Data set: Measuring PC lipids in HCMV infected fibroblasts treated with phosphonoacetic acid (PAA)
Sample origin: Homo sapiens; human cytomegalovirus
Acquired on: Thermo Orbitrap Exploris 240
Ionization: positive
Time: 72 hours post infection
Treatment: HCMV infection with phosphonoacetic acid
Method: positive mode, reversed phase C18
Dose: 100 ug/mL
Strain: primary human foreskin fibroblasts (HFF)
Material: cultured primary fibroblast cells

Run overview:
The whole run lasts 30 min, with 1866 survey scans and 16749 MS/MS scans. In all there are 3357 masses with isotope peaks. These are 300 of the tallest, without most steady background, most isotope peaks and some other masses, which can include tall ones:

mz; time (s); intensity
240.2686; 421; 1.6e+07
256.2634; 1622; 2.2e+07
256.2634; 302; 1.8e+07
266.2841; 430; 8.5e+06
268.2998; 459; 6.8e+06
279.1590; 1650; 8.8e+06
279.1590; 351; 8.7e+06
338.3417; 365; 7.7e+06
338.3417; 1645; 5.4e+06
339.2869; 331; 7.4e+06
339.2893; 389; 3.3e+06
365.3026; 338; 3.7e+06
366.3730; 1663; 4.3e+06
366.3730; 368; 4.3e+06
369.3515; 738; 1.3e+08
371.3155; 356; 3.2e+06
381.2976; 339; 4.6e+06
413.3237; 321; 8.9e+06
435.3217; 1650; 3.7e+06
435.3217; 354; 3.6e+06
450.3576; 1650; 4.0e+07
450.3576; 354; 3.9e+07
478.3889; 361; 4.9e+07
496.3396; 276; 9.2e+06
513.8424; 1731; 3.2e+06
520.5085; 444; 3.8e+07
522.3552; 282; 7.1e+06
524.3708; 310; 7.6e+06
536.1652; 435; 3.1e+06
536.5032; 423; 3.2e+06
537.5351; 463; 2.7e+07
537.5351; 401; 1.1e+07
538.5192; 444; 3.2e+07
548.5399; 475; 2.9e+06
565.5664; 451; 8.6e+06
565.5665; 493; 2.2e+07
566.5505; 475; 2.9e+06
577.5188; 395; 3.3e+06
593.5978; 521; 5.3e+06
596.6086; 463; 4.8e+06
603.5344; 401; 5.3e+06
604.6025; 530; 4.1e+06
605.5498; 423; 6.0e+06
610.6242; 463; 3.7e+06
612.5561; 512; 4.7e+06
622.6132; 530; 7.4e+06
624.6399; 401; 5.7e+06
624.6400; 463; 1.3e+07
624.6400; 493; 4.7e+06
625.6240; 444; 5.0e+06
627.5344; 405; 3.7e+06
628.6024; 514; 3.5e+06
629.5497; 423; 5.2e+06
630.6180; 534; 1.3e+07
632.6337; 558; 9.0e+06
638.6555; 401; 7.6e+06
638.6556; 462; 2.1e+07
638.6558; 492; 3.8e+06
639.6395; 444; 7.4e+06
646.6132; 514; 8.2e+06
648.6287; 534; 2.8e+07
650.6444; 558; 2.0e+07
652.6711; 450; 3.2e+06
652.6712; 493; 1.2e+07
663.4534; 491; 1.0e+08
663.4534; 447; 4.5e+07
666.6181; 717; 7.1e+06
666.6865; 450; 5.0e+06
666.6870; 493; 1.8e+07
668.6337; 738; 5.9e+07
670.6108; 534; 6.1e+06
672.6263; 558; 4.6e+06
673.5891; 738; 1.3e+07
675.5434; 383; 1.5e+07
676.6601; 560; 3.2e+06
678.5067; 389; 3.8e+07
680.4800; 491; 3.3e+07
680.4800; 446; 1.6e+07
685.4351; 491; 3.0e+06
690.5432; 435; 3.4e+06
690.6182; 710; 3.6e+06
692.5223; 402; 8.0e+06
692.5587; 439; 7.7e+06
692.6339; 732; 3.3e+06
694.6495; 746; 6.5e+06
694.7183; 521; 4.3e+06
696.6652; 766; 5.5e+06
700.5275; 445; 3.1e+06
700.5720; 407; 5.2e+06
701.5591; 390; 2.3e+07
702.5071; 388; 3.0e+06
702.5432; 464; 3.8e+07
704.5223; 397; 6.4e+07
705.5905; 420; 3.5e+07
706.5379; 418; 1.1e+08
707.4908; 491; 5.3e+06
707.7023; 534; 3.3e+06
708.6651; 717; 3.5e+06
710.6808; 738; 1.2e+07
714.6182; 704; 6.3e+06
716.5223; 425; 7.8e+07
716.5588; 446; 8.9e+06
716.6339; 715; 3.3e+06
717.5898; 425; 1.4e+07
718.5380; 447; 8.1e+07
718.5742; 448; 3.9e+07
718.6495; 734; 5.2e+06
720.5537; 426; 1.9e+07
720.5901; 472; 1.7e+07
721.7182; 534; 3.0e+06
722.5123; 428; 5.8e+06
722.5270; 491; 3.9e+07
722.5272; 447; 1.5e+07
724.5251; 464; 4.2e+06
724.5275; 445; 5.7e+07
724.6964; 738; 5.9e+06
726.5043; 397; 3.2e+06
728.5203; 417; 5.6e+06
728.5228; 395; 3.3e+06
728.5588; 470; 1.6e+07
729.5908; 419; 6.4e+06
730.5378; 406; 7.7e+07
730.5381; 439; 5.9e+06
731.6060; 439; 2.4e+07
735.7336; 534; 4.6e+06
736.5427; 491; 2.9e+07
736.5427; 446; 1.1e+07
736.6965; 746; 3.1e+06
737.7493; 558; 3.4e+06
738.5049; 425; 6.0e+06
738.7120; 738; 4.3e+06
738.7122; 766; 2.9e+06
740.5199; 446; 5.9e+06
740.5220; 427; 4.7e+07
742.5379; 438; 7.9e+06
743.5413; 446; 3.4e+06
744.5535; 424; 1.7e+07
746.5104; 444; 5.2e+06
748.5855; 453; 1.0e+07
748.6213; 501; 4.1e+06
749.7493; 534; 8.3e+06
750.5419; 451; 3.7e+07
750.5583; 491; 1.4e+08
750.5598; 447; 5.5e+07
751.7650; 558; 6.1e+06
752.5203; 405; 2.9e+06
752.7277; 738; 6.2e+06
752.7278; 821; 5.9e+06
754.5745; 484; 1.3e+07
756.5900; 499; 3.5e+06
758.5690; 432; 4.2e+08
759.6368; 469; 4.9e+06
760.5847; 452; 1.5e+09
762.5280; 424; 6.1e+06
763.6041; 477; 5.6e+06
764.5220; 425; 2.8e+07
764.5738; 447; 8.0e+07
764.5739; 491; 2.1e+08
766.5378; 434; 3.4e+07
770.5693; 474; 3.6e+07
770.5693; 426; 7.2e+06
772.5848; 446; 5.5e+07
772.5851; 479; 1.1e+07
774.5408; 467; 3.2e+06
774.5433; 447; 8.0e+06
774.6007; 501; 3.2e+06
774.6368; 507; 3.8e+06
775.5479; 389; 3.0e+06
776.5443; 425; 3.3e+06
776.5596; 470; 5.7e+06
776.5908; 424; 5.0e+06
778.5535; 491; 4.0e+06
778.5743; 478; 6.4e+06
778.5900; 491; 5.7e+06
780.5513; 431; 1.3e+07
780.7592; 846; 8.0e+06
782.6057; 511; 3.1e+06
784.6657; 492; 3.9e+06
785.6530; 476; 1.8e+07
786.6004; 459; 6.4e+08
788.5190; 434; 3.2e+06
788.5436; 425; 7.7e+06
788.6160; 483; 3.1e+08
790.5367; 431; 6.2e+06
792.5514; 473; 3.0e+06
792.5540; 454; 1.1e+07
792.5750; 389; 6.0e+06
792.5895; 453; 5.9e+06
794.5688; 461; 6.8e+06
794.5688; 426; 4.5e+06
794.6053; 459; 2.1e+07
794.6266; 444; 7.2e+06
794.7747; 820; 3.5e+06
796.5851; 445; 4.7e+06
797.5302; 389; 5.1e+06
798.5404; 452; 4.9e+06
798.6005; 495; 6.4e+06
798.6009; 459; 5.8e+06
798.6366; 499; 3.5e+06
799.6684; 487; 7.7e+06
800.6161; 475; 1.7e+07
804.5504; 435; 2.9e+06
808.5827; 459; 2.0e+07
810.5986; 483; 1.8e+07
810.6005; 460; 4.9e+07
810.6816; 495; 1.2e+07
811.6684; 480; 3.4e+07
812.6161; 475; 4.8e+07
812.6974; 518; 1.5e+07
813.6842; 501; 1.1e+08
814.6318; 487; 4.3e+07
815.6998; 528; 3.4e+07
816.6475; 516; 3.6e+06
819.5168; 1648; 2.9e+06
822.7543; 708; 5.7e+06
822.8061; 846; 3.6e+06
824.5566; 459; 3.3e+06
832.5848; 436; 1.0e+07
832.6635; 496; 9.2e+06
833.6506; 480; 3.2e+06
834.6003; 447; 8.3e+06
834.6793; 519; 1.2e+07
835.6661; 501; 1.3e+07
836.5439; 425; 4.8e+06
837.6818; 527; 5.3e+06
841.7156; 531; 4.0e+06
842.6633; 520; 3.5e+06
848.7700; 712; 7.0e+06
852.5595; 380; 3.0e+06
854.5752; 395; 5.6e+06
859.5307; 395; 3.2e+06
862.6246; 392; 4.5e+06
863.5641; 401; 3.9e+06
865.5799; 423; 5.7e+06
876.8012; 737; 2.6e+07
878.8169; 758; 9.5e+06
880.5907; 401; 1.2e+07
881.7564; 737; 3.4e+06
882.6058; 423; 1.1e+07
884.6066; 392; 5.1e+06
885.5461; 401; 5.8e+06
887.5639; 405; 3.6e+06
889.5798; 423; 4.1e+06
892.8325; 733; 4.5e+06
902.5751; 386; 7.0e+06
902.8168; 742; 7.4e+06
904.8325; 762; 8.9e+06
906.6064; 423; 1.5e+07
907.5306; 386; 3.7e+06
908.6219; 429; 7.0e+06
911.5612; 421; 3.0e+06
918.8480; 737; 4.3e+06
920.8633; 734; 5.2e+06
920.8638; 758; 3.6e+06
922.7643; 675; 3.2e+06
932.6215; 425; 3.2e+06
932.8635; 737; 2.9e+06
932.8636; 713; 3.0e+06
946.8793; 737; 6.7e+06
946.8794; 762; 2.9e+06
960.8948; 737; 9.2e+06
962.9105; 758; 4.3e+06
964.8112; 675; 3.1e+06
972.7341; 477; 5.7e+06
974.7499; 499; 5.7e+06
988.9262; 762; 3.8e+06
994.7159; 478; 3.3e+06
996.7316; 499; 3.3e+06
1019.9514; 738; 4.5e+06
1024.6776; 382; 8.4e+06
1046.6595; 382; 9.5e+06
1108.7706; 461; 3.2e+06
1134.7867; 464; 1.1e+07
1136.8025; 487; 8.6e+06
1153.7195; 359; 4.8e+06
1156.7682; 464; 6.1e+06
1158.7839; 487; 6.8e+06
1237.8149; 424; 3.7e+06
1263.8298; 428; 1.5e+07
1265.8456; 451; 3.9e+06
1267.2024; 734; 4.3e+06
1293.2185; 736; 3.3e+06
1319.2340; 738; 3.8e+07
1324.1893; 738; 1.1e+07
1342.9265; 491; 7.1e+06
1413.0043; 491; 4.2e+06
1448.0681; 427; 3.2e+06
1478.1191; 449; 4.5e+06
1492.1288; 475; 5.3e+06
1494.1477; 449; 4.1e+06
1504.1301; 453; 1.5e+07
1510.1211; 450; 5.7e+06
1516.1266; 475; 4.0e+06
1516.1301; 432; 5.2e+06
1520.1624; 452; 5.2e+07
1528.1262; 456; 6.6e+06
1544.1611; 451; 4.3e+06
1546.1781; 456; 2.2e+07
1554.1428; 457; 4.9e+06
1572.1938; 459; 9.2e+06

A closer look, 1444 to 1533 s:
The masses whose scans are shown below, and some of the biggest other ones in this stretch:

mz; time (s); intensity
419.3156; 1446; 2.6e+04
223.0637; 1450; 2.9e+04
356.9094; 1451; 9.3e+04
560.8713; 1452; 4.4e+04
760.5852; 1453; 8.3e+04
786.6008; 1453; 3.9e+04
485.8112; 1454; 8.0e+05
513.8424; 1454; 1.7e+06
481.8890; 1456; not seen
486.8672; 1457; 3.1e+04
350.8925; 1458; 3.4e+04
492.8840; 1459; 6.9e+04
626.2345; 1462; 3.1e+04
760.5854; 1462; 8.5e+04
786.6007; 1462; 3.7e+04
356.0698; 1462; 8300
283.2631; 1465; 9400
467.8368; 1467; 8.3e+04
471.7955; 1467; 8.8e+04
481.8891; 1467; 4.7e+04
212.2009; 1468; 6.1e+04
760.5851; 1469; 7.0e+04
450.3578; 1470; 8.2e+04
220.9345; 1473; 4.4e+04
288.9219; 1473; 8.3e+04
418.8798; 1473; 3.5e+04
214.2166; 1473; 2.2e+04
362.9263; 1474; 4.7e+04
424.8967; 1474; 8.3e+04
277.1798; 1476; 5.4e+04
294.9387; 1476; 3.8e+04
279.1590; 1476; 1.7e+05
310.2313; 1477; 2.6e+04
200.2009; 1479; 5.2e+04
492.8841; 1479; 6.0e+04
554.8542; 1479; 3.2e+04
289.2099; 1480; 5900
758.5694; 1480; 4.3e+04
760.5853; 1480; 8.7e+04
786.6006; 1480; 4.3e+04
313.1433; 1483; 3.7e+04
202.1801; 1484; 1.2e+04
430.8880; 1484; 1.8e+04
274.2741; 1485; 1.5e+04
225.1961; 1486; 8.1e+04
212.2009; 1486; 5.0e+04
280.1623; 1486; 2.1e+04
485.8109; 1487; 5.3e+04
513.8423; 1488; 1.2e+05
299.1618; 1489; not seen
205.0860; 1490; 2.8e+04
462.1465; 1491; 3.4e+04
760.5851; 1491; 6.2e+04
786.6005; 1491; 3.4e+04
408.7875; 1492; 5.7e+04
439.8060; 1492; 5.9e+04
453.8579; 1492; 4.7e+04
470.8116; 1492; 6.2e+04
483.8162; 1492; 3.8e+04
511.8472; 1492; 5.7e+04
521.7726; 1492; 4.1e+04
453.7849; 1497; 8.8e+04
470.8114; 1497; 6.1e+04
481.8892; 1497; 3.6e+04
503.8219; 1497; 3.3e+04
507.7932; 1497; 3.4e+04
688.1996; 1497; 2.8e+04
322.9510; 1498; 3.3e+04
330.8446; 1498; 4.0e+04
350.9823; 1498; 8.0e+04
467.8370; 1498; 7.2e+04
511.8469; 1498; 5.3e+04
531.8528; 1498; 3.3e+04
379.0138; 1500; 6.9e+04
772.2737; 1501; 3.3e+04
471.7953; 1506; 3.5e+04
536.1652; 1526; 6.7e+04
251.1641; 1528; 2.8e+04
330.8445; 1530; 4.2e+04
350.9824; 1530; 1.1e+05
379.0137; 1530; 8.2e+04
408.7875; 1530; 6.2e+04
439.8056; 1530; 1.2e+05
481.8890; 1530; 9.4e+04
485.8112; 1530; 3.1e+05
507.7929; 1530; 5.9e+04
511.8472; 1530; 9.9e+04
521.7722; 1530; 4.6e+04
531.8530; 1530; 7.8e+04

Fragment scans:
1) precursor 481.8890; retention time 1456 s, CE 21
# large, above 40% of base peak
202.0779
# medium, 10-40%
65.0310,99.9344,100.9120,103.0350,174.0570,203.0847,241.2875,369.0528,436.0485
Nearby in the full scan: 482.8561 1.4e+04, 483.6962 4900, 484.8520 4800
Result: Likely inorganic or metal-containing ion. A better scan would help confirm this. (p = 0.78)

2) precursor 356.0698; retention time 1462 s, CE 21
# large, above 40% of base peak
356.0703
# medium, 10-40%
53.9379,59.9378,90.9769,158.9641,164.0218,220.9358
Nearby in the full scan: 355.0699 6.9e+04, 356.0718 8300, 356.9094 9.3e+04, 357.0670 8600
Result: Likely inorganic or metal-containing ion. (p = 0.65)

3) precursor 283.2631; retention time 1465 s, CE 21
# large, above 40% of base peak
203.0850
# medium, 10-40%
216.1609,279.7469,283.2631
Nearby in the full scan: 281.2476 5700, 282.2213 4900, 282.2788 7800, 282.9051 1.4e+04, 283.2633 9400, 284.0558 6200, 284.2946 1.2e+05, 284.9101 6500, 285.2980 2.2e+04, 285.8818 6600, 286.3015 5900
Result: Ion formula probably C18H35O2+. Some main peaks are unassigned, so the spectrum may be mixed. The spectrum may be mixed.

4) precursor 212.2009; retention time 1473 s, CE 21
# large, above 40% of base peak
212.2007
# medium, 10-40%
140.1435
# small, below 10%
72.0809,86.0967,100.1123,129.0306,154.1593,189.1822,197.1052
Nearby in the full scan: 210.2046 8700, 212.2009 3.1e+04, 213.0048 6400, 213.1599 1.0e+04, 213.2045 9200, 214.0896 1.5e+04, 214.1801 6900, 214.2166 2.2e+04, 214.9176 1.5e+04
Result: The ion is C13H26NO+. (p = 0.94).
Annotated peaks:
212.2007 C13H26NO+ precursor
154.1593 C10H20N+ loss of C3H6O
140.1435 C9H18N+ loss of C4H8O
100.1123 C6H14N+
86.0967 C5H12N+
72.0809 C4H10N+

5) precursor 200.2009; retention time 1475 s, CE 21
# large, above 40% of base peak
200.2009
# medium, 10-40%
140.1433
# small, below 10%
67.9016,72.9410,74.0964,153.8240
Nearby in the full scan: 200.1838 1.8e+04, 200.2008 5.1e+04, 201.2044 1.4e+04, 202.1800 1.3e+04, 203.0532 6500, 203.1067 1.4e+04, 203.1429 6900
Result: The ion is C12H26NO+. (p = 0.98).
Annotated peaks:
200.2009 C12H26NO+ precursor
140.1433 C9H18N+ loss of C3H8O
74.0964 C4H12N+

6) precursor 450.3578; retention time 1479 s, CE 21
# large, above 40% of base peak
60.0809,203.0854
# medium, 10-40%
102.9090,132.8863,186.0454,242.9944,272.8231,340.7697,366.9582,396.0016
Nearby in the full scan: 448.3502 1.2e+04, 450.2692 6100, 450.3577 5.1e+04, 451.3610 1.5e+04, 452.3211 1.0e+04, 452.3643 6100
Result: Ion formula probably C27H48NO4+.

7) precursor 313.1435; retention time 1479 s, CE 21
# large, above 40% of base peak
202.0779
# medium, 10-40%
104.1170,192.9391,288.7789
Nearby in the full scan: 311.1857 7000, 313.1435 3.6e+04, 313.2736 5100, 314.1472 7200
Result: The ion is C19H21O4+. (p = 0.92).
Annotated peaks:
202.0779 C16H10+•

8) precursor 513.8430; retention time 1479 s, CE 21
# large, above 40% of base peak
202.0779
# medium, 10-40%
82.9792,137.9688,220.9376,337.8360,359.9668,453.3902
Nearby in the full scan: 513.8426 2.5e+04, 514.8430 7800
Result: Likely inorganic or metal-containing ion. (p = 0.65)

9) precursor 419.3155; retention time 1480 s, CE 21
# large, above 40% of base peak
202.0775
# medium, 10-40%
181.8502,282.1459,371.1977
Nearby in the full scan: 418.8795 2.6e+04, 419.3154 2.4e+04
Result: Ion formula probably C26H43O4+. The spectrum may be mixed.

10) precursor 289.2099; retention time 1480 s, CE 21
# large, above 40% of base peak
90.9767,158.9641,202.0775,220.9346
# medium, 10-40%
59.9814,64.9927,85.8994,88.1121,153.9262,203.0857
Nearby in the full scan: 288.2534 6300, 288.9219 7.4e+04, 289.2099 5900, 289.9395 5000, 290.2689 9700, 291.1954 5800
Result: Likely inorganic or metal-containing ion. A better scan would help confirm this. (p = 0.78) The spectrum may be mixed.

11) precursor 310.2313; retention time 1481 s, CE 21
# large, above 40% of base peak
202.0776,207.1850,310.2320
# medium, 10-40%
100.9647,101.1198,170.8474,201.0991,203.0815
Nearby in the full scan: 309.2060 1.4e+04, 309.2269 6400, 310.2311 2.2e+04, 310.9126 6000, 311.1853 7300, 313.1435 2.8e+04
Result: Ion formula probably C17H32N3S+. A better scan would help confirm this. Some main peaks are unassigned, so the spectrum may be mixed.

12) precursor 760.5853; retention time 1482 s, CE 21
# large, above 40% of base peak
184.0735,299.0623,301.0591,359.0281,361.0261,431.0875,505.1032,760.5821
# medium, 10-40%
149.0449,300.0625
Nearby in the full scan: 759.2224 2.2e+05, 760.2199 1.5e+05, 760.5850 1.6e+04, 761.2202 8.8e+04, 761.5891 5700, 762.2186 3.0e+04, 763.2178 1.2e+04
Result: Ion formula probably C42H83NO8P+. The spectrum may be mixed.

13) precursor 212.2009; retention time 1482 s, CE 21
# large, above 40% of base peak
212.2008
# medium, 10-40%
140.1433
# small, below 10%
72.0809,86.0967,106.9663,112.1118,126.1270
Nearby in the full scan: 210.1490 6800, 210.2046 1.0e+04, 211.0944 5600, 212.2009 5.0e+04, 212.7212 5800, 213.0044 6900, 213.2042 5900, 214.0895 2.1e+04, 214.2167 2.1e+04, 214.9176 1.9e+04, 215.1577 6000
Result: The ion is C13H26NO+. (p = 0.96).
Annotated peaks:
212.2008 C13H26NO+ precursor
140.1433 C9H18N+ loss of C4H8O
126.1270 C8H16N+ loss of C5H10O
112.1118 C7H14N+
86.0967 C5H12N+
72.0809 C4H10N+

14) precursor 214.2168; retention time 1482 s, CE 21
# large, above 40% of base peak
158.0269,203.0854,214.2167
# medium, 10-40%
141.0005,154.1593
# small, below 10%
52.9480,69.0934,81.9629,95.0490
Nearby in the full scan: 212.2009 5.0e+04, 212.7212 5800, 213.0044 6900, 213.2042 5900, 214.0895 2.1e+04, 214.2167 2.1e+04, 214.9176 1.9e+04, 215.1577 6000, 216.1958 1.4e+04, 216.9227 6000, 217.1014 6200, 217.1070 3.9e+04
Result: Ion formula probably C13H28NO+. This spectrum alone may not be enough to confirm it. The spectrum may be mixed.

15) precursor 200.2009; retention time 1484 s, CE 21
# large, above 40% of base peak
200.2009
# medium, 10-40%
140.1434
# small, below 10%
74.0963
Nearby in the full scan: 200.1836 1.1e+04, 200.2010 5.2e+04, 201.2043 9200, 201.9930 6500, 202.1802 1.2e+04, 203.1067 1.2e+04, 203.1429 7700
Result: The ion is C12H26NO+. (p = 1.00).
Annotated peaks:
200.2009 C12H26NO+ precursor
140.1434 C9H18N+ loss of C3H8O
74.0963 C4H12N+

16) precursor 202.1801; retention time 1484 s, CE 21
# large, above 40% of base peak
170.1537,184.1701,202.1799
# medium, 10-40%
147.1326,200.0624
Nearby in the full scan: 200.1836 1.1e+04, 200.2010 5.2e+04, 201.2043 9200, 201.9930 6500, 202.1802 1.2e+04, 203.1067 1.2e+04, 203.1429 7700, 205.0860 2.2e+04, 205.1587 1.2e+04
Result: C11H24NO2+; most likely C11H23NO2 as [M+H]+. No structure assigned. (p = 0.89).
Possible structures for C11H23NO2 [M+H]+ (probability):
11-aminoundecanoicacid, NCCCCCCCCCCC(=O)O, p=0.15
none of these, p=0.85
Annotated peaks:
202.1799 C11H24NO2+ precursor
184.1701 C11H22NO+ loss of H2O
170.1537 C10H20NO+ loss of CH4O

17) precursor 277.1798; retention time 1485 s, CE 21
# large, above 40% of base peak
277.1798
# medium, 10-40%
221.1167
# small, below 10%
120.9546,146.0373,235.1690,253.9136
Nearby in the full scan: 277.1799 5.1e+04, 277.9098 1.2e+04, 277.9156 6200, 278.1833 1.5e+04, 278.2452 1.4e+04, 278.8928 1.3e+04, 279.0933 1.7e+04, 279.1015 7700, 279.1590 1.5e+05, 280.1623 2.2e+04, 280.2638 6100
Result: Ion formula probably C17H25O3+. (p = 0.90).
Possible structures for C17H24O3 [M+H]+ (probability):
COc1cc(CC=C(C)C)c(O)c2c1CCC(C)(C)O2, p=0.14
COc1c2c(cc3c1OC(C)(C)CC3)OC(C)(C)CC2, p=0.04
none of these, p=0.82
Annotated peaks:
277.1798 C17H25O3+ precursor
235.1690 C15H23O2+ loss of C2H2O
221.1167 C13H17O3+ loss of C4H8

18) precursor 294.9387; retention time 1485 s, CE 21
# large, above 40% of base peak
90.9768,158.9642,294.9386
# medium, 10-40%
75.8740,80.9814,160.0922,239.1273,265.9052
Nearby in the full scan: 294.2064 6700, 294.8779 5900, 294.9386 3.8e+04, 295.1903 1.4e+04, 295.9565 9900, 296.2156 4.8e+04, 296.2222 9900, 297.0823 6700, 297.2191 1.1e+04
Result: Likely salt cluster ion. (p = 0.80)

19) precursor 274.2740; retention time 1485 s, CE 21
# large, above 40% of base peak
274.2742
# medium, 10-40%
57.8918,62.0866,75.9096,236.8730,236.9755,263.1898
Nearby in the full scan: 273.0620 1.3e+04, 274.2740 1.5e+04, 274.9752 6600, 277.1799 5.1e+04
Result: Ion formula probably C16H36NO2+.

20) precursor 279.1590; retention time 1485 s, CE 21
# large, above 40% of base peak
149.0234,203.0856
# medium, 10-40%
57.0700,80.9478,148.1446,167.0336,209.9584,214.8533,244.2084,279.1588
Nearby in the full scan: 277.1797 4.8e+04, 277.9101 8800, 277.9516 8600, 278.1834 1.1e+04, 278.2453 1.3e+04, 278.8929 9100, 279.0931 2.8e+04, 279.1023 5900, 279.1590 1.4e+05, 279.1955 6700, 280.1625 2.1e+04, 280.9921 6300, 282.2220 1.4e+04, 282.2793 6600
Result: C16H23O4+; most likely C16H22O4 as [M+H]+. No structure assigned.

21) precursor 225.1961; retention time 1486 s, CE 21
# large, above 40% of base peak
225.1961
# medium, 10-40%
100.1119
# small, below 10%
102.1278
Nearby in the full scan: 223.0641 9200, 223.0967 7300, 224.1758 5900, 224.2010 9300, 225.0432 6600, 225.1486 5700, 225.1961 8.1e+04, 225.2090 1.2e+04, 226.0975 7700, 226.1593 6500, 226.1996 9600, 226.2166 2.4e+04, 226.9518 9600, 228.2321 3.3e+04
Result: C13H25N2O+; most likely C13H24N2O as [M+H]+. No structure assigned. (p = 0.73).
Annotated peaks:
225.1961 C13H25N2O+ precursor
102.1278 C6H16N+
100.1119 C6H14N+

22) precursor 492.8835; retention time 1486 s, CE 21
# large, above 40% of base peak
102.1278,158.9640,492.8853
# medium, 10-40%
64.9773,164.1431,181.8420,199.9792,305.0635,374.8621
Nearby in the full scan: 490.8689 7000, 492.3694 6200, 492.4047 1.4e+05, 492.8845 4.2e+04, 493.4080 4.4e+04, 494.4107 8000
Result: Not annotated. The spectrum may be mixed.

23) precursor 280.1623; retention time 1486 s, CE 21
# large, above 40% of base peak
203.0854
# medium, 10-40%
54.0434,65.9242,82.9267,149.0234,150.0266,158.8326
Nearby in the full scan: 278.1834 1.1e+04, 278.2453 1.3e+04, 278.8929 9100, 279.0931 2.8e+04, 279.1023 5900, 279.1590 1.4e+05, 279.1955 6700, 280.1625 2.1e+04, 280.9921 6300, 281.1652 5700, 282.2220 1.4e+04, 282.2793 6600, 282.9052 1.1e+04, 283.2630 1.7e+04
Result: The ion is C16H23O4+. What was isolated is the M+1 isotope of that ion.

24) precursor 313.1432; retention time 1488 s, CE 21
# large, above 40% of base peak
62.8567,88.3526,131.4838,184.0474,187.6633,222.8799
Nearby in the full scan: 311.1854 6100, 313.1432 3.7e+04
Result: Ion formula probably C19H21O4+. A better scan would help confirm this. Some main peaks are unassigned, so the spectrum may be mixed.

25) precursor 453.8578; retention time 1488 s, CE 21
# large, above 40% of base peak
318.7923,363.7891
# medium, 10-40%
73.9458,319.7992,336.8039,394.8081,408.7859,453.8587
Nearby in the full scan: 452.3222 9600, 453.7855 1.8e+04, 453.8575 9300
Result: Likely inorganic or metal-containing ion. (p = 0.80) The spectrum may be mixed.

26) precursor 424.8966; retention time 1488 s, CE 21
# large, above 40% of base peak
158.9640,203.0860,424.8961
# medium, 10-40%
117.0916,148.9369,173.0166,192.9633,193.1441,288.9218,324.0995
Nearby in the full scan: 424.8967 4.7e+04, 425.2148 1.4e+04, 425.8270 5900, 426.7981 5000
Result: Likely inorganic or metal-containing ion. A better scan would help confirm this. (p = 0.78)

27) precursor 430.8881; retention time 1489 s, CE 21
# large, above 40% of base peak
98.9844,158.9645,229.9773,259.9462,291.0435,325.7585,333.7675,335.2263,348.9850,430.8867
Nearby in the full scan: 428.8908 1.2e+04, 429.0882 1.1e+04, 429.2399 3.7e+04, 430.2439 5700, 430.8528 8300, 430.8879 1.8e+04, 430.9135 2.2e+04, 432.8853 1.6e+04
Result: Likely inorganic or metal-containing ion. (p = 0.65) The spectrum may be mixed.

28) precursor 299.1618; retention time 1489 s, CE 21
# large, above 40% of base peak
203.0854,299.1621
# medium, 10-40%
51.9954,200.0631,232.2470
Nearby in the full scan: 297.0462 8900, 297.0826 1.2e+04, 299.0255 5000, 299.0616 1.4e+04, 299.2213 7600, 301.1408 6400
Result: Ion formula probably C17H24NaO3+. Another ion of the same compound would help confirm this. Some main peaks are unassigned, so the spectrum may be mixed.

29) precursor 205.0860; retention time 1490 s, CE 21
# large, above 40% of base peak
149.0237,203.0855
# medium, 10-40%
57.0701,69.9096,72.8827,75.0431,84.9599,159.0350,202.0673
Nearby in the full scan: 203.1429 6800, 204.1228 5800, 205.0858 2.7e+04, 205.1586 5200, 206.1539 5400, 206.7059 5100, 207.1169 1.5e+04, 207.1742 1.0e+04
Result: The ion is C12H13O3+. A better scan would help confirm this.

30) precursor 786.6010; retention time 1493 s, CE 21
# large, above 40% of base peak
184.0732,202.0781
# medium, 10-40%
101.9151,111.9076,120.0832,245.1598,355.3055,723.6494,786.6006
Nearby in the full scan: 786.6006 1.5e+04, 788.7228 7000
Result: phosphatidylcholine; PC 36:2; C44H84NO8P; [M+H]+.
Annotated peaks:
786.6006 C44H85NO8P+ precursor
184.0732 C5H15NO4P+

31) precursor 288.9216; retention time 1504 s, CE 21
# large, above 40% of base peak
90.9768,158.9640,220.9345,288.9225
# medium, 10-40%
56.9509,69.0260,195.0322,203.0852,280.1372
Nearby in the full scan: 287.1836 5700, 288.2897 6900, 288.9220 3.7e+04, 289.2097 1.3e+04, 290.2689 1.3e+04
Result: Likely inorganic or metal-containing ion. A better scan would help confirm this. (p = 0.78)

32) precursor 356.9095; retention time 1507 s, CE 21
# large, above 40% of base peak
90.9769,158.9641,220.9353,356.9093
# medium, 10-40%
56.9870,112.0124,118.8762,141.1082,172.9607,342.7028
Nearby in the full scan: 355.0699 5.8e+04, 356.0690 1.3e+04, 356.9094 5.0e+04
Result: Likely inorganic or metal-containing ion. (p = 0.65)

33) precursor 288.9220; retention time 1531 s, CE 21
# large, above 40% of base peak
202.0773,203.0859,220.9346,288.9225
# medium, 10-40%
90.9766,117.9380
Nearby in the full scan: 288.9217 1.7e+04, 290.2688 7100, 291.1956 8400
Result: Likely inorganic or metal-containing ion. A better scan would help confirm this. (p = 0.78)

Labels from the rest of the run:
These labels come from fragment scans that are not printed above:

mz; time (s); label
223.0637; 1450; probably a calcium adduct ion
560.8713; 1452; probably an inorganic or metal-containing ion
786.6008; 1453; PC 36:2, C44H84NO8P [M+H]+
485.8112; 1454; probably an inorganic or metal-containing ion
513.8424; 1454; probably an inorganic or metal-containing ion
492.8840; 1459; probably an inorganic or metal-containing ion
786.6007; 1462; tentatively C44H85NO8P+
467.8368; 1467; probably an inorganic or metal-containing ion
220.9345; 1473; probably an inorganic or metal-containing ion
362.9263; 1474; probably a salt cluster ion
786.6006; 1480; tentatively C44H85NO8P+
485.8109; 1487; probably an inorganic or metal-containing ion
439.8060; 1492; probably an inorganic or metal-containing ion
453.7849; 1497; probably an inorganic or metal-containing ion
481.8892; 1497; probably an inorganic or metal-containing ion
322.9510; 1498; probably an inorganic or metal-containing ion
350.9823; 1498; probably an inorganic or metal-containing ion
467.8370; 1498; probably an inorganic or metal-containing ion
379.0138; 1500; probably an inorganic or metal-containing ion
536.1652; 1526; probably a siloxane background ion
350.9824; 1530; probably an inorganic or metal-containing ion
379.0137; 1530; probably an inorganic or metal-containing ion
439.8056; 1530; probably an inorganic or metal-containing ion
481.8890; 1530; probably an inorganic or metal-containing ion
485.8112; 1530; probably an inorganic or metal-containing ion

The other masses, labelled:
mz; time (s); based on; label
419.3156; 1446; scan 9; tentatively C26H43O4+ (the spectrum may be mixed)
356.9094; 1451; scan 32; probably an inorganic or metal-containing ion
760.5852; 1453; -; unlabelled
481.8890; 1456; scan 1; probably an inorganic or metal-containing ion (not in the survey scan, so doubtful)
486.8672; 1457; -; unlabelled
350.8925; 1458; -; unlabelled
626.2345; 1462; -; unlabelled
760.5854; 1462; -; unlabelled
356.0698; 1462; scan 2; probably an inorganic or metal-containing ion
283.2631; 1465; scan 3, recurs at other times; tentatively C18H35O2+ (the spectrum may be mixed) (perhaps background, or a peak's tail)
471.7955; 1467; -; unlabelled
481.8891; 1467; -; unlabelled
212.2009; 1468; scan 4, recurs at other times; C13H26NO+ (perhaps background, or a peak's tail)
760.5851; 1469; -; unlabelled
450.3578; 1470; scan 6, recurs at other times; tentatively C27H48NO4+ (perhaps background, or a peak's tail)
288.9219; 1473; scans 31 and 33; probably an inorganic or metal-containing ion
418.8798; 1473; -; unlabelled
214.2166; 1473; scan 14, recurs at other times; tentatively C13H28NO+ (the spectrum may be mixed) (perhaps background, or a peak's tail)
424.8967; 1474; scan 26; probably an inorganic or metal-containing ion
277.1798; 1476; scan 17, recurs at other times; tentatively C17H25O3+ (perhaps background, or a peak's tail)
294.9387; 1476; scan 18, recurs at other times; probably a salt cluster ion (perhaps background, or a peak's tail)
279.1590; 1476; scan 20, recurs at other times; probably C16H22O4 [M+H]+ (perhaps background, or a peak's tail)
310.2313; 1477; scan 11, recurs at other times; tentatively C17H32N3S+ (the spectrum may be mixed) (perhaps background, or a peak's tail)
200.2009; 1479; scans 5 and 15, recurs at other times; C12H26NO+ (perhaps background, or a peak's tail)
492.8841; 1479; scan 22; unlabelled
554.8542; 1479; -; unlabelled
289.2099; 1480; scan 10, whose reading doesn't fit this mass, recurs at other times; unlabelled (perhaps background, or a peak's tail)
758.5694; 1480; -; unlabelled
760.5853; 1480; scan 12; tentatively C42H83NO8P+ (the spectrum may be mixed)
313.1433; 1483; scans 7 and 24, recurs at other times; C19H21O4+ (perhaps background, or a peak's tail)
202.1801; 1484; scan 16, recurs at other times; probably C11H23NO2 [M+H]+ (perhaps background, or a peak's tail)
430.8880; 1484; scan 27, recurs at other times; probably an inorganic or metal-containing ion (perhaps background, or a peak's tail)
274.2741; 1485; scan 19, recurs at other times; tentatively C16H36NO2+ (perhaps background, or a peak's tail)
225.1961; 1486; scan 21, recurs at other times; probably C13H24N2O [M+H]+ (perhaps background, or a peak's tail)
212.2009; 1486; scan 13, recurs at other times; C13H26NO+ (perhaps background, or a peak's tail)
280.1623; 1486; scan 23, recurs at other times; perhaps an isotope peak of C16H23O4+ (perhaps background, or a peak's tail)
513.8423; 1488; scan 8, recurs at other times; probably an inorganic or metal-containing ion (perhaps background, or a peak's tail)
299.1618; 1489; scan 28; tentatively C17H24NaO3+ (the spectrum may be mixed) (not in the survey scan, so doubtful)
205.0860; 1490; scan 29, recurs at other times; probably C12H13O3+ (perhaps background, or a peak's tail)
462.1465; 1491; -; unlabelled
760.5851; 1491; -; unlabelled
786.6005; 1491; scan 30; PC 36:2, C44H84NO8P [M+H]+
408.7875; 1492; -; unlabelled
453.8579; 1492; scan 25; probably an inorganic or metal-containing ion
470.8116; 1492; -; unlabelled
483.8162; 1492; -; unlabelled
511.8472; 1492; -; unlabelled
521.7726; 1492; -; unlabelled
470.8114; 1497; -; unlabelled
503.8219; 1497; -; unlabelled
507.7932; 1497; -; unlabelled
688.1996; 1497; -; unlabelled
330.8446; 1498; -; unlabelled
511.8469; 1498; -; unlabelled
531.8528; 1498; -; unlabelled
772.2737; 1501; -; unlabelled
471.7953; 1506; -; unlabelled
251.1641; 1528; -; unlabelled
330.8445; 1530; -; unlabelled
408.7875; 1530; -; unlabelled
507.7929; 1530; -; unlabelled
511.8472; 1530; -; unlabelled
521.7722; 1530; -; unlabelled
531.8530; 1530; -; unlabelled